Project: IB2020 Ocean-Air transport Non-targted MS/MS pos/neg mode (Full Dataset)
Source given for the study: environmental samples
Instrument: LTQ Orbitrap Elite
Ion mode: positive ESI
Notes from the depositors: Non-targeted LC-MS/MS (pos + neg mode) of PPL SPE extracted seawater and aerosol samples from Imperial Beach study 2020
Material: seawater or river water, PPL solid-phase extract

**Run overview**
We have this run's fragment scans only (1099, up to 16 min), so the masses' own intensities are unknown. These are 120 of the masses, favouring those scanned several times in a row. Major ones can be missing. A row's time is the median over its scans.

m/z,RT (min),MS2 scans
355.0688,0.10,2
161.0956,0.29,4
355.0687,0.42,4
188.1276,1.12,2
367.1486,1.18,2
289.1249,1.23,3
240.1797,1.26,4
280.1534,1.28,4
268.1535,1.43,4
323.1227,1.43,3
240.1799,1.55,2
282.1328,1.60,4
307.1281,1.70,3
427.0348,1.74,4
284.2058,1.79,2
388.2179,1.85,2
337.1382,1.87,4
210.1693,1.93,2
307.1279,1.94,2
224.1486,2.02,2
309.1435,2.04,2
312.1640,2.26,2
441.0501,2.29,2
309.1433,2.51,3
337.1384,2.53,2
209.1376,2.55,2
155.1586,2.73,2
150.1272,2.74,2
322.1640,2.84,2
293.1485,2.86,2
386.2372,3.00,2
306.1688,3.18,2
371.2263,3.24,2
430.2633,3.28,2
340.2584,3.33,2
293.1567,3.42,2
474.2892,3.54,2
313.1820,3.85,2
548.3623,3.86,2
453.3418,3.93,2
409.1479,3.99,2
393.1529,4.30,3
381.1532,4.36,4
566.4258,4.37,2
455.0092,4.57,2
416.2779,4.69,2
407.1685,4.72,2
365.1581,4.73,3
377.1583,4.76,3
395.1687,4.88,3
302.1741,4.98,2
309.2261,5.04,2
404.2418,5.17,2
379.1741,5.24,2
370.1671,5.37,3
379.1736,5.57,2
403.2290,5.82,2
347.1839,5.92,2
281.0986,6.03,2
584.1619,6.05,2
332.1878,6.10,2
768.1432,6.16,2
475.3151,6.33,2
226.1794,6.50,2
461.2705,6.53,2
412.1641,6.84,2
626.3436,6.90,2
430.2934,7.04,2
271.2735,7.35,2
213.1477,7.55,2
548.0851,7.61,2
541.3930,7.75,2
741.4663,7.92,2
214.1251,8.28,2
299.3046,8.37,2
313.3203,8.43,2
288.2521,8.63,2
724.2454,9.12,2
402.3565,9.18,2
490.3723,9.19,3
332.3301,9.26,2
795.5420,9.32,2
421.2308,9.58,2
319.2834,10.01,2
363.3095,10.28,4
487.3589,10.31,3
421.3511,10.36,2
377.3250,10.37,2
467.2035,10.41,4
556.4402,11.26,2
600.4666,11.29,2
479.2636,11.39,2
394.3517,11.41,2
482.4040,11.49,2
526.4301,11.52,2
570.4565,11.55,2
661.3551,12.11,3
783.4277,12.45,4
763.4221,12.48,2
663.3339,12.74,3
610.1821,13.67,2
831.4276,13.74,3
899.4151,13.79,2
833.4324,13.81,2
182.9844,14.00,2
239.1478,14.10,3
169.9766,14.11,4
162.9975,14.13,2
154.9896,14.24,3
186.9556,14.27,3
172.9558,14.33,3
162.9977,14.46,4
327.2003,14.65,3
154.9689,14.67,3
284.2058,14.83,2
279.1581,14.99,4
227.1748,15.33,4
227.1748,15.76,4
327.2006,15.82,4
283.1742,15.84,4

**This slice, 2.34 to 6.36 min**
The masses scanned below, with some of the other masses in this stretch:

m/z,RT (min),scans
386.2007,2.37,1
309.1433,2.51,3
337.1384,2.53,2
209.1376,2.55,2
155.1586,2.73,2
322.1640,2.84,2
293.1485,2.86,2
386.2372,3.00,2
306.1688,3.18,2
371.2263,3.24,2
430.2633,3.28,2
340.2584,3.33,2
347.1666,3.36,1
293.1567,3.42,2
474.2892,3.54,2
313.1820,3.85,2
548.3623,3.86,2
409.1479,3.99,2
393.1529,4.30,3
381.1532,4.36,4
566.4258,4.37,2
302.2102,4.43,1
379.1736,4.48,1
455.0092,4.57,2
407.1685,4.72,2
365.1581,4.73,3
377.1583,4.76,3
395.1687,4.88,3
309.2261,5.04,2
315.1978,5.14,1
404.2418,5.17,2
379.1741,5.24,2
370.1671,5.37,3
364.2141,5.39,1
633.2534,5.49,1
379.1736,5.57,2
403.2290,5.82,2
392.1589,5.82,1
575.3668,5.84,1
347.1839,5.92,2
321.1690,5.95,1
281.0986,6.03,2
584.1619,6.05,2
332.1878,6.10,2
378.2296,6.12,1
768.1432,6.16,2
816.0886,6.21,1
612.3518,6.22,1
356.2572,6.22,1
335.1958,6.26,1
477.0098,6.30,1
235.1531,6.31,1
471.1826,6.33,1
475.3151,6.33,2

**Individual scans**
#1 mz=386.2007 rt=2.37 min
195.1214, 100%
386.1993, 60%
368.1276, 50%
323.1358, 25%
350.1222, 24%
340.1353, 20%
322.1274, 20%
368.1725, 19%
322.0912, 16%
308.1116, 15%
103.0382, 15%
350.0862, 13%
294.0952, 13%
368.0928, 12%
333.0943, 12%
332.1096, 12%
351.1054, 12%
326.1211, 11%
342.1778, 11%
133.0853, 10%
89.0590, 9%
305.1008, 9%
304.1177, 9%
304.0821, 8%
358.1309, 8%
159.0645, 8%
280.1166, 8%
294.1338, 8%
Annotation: Low-mass fragments fit 159.0645 C7H11O4+, 133.0853 C6H13O3+, 103.0382 C4H7O3+, 89.0590 C4H9O2+.

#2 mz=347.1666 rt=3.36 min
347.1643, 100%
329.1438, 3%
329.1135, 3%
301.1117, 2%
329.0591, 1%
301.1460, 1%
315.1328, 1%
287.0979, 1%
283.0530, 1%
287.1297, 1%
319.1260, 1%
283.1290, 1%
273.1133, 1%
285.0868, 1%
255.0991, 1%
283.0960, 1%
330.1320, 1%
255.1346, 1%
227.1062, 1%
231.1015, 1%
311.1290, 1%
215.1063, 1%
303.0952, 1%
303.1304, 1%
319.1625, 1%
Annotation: Tentative composition C14H28NaO8+. This ion alone may not settle the call.

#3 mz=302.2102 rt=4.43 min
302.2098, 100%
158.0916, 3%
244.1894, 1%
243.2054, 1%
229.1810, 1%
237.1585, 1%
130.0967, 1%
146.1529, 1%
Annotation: No confident match or formula.

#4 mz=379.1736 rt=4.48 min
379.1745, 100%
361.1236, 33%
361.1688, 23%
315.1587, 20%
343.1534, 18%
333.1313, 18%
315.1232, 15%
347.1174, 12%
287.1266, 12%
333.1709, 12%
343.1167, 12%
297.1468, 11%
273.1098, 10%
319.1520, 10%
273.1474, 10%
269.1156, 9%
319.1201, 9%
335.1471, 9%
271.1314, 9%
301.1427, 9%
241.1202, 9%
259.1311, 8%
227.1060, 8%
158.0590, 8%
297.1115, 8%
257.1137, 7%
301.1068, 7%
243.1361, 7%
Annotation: Composition C20H27O7+; not identified further. A better scan would help confirm this.

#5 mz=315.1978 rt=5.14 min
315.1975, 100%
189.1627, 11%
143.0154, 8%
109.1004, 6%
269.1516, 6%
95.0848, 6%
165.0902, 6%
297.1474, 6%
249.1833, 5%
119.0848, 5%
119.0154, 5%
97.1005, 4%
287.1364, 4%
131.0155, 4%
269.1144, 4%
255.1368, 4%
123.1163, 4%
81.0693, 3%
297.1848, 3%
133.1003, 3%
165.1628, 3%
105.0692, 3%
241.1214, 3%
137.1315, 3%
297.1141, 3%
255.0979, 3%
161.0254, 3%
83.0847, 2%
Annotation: Formula only (level 4): ion C17H31O3S+; adduct uncertain.
Peaks:
- 315.1975 C17H31O3S+ precursor
- 249.1833 C16H25O2+
- 189.1627 C14H21+
- 165.1628 C12H21+
- 165.0902 C10H13O2+
- 161.0254 C6H9O3S+
- 143.0154 C6H7O2S+
- 137.1315 C10H17+
- 133.1003 C10H13+
- 131.0155 C5H7O2S+
- 123.1163 C9H15+
- 119.0848 C9H11+
- 119.0154 C4H7O2S+
- 109.1004 C8H13+
- 105.0692 C8H9+
- 97.1005 C7H13+
- 95.0848 C7H11+
- 83.0847 C6H11+
- 81.0693 C6H9+

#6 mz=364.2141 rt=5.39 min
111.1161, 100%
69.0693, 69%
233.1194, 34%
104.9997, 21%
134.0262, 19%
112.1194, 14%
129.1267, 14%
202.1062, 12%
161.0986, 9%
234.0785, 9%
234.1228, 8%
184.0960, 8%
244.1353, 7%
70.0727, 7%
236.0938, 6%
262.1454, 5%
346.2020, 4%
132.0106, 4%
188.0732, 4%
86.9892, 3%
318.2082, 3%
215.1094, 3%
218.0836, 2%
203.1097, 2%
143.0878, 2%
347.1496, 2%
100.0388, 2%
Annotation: Ion C17H34NO5S+, likely [M+H]+ of C17H33NO5S; structure open. Estimated probability 0.75.
Peaks:
- 346.2020 C17H32NO4S+ (H2O lost)
- 262.1454 C12H24NO3S+
- 244.1353 C12H22NO2S+
- 236.0938 C9H18NO4S+
- 234.0785 C9H16NO4S+
- 233.1194 C11H21O3S+
- 202.1062 C9H16NO4+
- 184.0960 C9H14NO3+
- 161.0986 C8H17OS+
- 134.0262 C4H8NO2S+
- 129.1267 C8H17O+
- 111.1161 C8H15+
- 104.9997 C3H5O2S+
- 69.0693 C5H9+

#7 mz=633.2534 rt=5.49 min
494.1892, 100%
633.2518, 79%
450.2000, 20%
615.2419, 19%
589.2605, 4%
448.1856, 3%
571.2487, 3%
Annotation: Mass differences fit H2O to 615.2419. Formula candidates: C33H37N4O9+ 0.22.

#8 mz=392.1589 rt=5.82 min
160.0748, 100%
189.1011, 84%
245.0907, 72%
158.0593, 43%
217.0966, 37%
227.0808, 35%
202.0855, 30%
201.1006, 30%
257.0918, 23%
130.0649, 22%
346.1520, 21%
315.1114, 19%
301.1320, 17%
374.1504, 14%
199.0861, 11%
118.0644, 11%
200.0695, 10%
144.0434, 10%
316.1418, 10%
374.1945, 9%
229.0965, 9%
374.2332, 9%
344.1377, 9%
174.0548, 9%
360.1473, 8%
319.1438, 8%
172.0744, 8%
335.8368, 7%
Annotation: Ion C22H22N3O4+, likely [M+H]+ of C22H21N3O4; structure open. Estimated probability 0.96.
Possible structures for C22H21N3O4 [M+H]+ (probability):
- N#CCCOc1ccc(C2OC(c3c[nH]c4ccccc34)C(=O)NC2CO)cc1: 0.23
- N#CCCOc1ccc(C(O)C2COC(c3c[nH]c4ccccc34)C(=O)N2)cc1: 0.13
- something else: 0.64
Peaks:
- 346.1520 C21H20N3O2+ (CH2O2 lost)
- 344.1377 C21H18N3O2+ (CH4O2 lost)
- 316.1418 C20H18N3O+ (C2H4O3 lost)
- 315.1114 C20H15N2O2+ (C2H7NO2 lost)
- 301.1320 C20H17N2O+ (C2H5NO3 lost)
- 245.0907 C13H13N2O3+
- 227.0808 C13H11N2O2+
- 202.0855 C12H12NO2+
- 201.1006 C12H13N2O+
- 200.0695 C12H10NO2+
- 199.0861 C12H11N2O+
- 189.1011 C11H13N2O+
- 172.0744 C11H10NO+
- 160.0748 C10H10NO+
- 158.0593 C10H8NO+
- 144.0434 C9H6NO+
- 130.0649 C9H8N+
- 118.0644 C8H8N+

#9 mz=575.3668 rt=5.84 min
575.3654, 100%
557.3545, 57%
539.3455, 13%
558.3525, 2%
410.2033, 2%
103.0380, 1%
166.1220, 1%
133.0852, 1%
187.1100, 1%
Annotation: C32H51N2O7+ fits the precursor's mass; [M+H]+ of C32H50N2O7. Structure not assigned.
Peaks:
- 575.3654 C32H51N2O7+ precursor
- 557.3545 C32H49N2O6+ (H2O lost)
- 539.3455 C32H47N2O5+ (2 H2O lost)

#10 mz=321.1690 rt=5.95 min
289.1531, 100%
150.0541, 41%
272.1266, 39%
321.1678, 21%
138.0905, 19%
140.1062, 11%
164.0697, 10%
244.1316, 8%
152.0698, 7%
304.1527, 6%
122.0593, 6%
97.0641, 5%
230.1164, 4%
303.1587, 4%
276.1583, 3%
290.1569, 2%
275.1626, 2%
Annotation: Reads as calcium adduct ion (CaC12H29N2O5+). Estimated probability 0.53.

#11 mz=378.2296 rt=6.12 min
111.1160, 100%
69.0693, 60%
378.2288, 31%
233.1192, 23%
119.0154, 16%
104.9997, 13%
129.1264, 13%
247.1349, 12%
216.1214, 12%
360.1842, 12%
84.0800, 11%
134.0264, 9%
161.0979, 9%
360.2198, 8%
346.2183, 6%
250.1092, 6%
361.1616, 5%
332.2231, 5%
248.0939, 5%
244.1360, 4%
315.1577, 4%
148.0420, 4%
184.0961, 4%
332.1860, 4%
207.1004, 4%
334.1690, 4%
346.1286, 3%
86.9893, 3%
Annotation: Ion C18H36NO5S+, likely [M+H]+ of C18H35NO5S; structure open. Estimated probability 0.93. Class: Carboxylic acids and derivatives.
Peaks:
- 378.2288 C18H36NO5S+ precursor
- 332.2231 C17H34NO3S+ (CH2O2 lost)
- 250.1092 C10H20NO4S+
- 248.0939 C10H18NO4S+
- 247.1349 C12H23O3S+
- 233.1192 C11H21O3S+
- 216.1214 C10H18NO4+
- 184.0961 C9H14NO3+
- 161.0979 C8H17OS+
- 148.0420 C5H10NO2S+
- 134.0264 C4H8NO2S+
- 129.1264 C8H17O+
- 119.0154 C4H7O2S+
- 111.1160 C8H15+
- 104.9997 C3H5O2S+
- 84.0800 C5H10N+
- 69.0693 C5H9+

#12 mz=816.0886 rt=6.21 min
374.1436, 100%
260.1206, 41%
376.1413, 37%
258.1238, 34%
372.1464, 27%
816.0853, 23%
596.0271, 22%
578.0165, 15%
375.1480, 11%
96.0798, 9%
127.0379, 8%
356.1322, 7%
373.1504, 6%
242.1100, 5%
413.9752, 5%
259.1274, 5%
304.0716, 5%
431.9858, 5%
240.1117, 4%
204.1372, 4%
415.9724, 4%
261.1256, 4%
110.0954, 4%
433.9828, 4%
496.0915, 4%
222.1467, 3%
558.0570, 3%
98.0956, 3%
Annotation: Low-mass fragments fit 127.0379 C6H7O3+, 96.0798 C6H10N+.

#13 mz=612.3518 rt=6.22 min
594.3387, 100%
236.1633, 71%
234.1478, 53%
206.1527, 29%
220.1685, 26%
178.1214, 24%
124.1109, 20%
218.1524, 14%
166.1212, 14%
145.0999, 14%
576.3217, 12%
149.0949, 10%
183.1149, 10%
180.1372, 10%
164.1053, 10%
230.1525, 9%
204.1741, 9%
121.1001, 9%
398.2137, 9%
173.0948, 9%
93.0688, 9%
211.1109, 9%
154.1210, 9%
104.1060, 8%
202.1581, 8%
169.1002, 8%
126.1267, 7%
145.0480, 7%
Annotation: Tentative composition C35H50NO8+. Estimated probability 0.61.
Peaks:
- 594.3387 C35H48NO7+ (H2O lost)
- 398.2137 C20H32NO7+
- 236.1633 C14H22NO2+
- 234.1478 C14H20NO2+
- 230.1525 C15H20NO+
- 220.1685 C14H22NO+
- 218.1524 C14H20NO+
- 211.1109 C15H15O+
- 206.1527 C13H20NO+
- 204.1741 C14H22N+
- 202.1581 C14H20N+
- 183.1149 C14H15+
- 180.1372 C11H18NO+
- 178.1214 C11H16NO+
- 173.0948 C12H13O+
- 169.1002 C13H13+
- 166.1212 C10H16NO+
- 164.1053 C10H14NO+
- 154.1210 C9H16NO+
- 149.0949 C10H13O+
- 145.0999 C11H13+
- 145.0480 C6H9O4+
- 126.1267 C8H16N+
- 124.1109 C8H14N+
- 121.1001 C9H13+
- 104.1060 C5H14NO+
- 93.0688 C7H9+

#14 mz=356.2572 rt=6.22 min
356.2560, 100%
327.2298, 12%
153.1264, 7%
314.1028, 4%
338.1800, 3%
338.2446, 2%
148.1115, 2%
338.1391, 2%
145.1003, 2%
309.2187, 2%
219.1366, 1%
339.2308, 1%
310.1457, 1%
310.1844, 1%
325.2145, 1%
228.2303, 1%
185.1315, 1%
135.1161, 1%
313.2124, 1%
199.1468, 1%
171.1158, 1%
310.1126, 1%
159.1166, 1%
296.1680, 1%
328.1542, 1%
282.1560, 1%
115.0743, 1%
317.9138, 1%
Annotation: Ion C23H34NO2+, likely [M+H]+ of C23H33NO2; structure open. Estimated probability 0.79.
Peaks:
- 356.2560 C23H34NO2+ precursor
- 338.2446 C23H32NO+ (H2O lost)
- 327.2298 C22H31O2+ (CH3N lost)
- 325.2145 C22H29O2+ (CH5N lost)
- 309.2187 C22H29O+ (CH5NO lost)
- 219.1366 C14H19O2+
- 199.1468 C15H19+
- 185.1315 C14H17+
- 171.1158 C13H15+
- 159.1166 C12H15+
- 153.1264 C10H17O+
- 148.1115 C10H14N+
- 145.1003 C11H13+
- 135.1161 C10H15+
- 115.0743 C6H11O2+

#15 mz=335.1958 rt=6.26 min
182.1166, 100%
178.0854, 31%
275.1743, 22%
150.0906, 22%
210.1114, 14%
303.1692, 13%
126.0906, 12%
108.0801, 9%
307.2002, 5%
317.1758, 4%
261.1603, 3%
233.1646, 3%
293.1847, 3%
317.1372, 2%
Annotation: Ion C18H27N2O4+, likely [M+H]+ of C18H26N2O4; structure open. Estimated probability 0.85.
Peaks:
- 307.2002 C17H27N2O3+ (CO lost)
- 275.1743 C16H23N2O2+ (C2H4O2 lost)
- 210.1114 C11H16NO3+
- 182.1166 C10H16NO2+
- 178.0854 C10H12NO2+
- 150.0906 C9H12NO+
- 126.0906 C7H12NO+
- 108.0801 C7H10N+

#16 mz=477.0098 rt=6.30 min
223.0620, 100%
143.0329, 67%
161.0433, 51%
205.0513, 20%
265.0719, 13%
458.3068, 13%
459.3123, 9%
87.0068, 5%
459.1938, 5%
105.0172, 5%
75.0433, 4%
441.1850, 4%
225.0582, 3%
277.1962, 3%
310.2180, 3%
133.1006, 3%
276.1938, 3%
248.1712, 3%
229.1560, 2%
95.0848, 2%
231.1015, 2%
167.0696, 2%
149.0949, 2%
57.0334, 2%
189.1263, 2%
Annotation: Low-mass fragments fit 161.0433 C6H9O5+, 143.0329 C6H7O4+, 87.0068 C3H3O3+.

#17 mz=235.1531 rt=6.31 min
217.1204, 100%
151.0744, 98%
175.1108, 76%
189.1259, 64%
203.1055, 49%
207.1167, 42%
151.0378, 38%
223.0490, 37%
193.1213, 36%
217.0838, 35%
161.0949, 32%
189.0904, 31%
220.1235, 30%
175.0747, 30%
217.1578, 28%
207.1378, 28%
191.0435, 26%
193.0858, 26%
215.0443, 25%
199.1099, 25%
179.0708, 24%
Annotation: Tentative composition C11H23O5+. A better scan would help confirm this.

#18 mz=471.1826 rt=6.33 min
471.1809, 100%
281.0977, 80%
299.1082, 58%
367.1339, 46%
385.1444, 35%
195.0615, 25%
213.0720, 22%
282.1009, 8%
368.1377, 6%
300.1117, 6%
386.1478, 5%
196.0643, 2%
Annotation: Likely CC(O)CC(=O)OC(C)CC(=O)OC(C)CC(=O)OC(C)CC(=O)OC(C)CC(=O)O (C20H32O11, [M+Na]+). Estimated probability 0.78. Class: Carboxylic acids and derivatives.
Possible structures for C20H32O11 [M+Na]+ (probability):
- CC(O)CC(=O)OC(C)CC(=O)OC(C)CC(=O)OC(C)CC(=O)OC(C)CC(=O)O: 0.78
- something else: 0.22
Peaks:
- 471.1809 C20H32NaO11+ precursor
- 385.1444 C16H26NaO9+ (C4H6O2 lost)
- 367.1339 C16H24NaO8+
- 299.1082 C12H20NaO7+
- 281.0977 C12H18NaO6+
- 213.0720 C8H14NaO5+
- 195.0615 C8H12NaO4+

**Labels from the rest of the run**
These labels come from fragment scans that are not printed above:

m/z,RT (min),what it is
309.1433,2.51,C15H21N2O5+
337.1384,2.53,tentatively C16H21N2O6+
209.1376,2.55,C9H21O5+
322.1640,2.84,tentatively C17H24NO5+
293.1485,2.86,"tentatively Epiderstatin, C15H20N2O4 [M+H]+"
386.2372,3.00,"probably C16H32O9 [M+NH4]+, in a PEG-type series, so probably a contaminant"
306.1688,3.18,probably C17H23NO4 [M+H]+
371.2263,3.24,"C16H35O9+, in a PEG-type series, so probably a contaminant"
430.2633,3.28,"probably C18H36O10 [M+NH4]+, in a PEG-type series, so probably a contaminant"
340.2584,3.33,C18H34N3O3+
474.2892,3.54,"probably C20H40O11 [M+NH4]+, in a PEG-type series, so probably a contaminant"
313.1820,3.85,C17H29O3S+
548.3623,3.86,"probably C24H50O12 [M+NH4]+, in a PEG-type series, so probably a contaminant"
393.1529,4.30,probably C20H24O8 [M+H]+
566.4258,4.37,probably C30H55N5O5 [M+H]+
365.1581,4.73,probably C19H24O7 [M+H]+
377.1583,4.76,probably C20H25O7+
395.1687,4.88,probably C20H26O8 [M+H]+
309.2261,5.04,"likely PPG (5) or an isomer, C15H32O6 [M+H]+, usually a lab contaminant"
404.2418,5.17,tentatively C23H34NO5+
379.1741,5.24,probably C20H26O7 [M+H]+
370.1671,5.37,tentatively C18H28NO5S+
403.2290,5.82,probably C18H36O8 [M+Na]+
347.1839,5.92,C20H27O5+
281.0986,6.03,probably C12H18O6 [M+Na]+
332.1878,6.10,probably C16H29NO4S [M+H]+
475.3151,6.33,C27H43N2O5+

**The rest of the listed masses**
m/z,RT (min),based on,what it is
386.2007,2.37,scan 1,unknown
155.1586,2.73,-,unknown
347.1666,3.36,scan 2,tentatively C14H28NaO8+
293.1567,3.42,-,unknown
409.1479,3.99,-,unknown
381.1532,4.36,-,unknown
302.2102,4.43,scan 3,unknown
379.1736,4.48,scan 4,probably C20H27O7+
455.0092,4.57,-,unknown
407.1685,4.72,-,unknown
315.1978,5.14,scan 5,C17H31O3S+
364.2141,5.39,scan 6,probably C17H33NO5S [M+H]+
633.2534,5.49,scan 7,unknown
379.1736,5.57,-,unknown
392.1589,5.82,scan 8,probably C22H21N3O4 [M+H]+
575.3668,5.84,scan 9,probably C32H50N2O7 [M+H]+
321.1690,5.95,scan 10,probably a calcium adduct ion
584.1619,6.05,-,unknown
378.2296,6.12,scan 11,probably C18H35NO5S [M+H]+
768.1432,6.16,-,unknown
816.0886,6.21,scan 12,unknown
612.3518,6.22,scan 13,tentatively C35H50NO8+
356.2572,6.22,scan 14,probably C23H33NO2 [M+H]+
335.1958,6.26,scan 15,probably C18H26N2O4 [M+H]+
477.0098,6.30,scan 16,unknown
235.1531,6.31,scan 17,tentatively C11H23O5+
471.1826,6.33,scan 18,"likely CC(O)CC(=O)OC(C)CC(=O)OC(C)CC(=O)OC(C)CC(=O)OC(C)CC(=O)O, C20H32O11 [M+Na]+"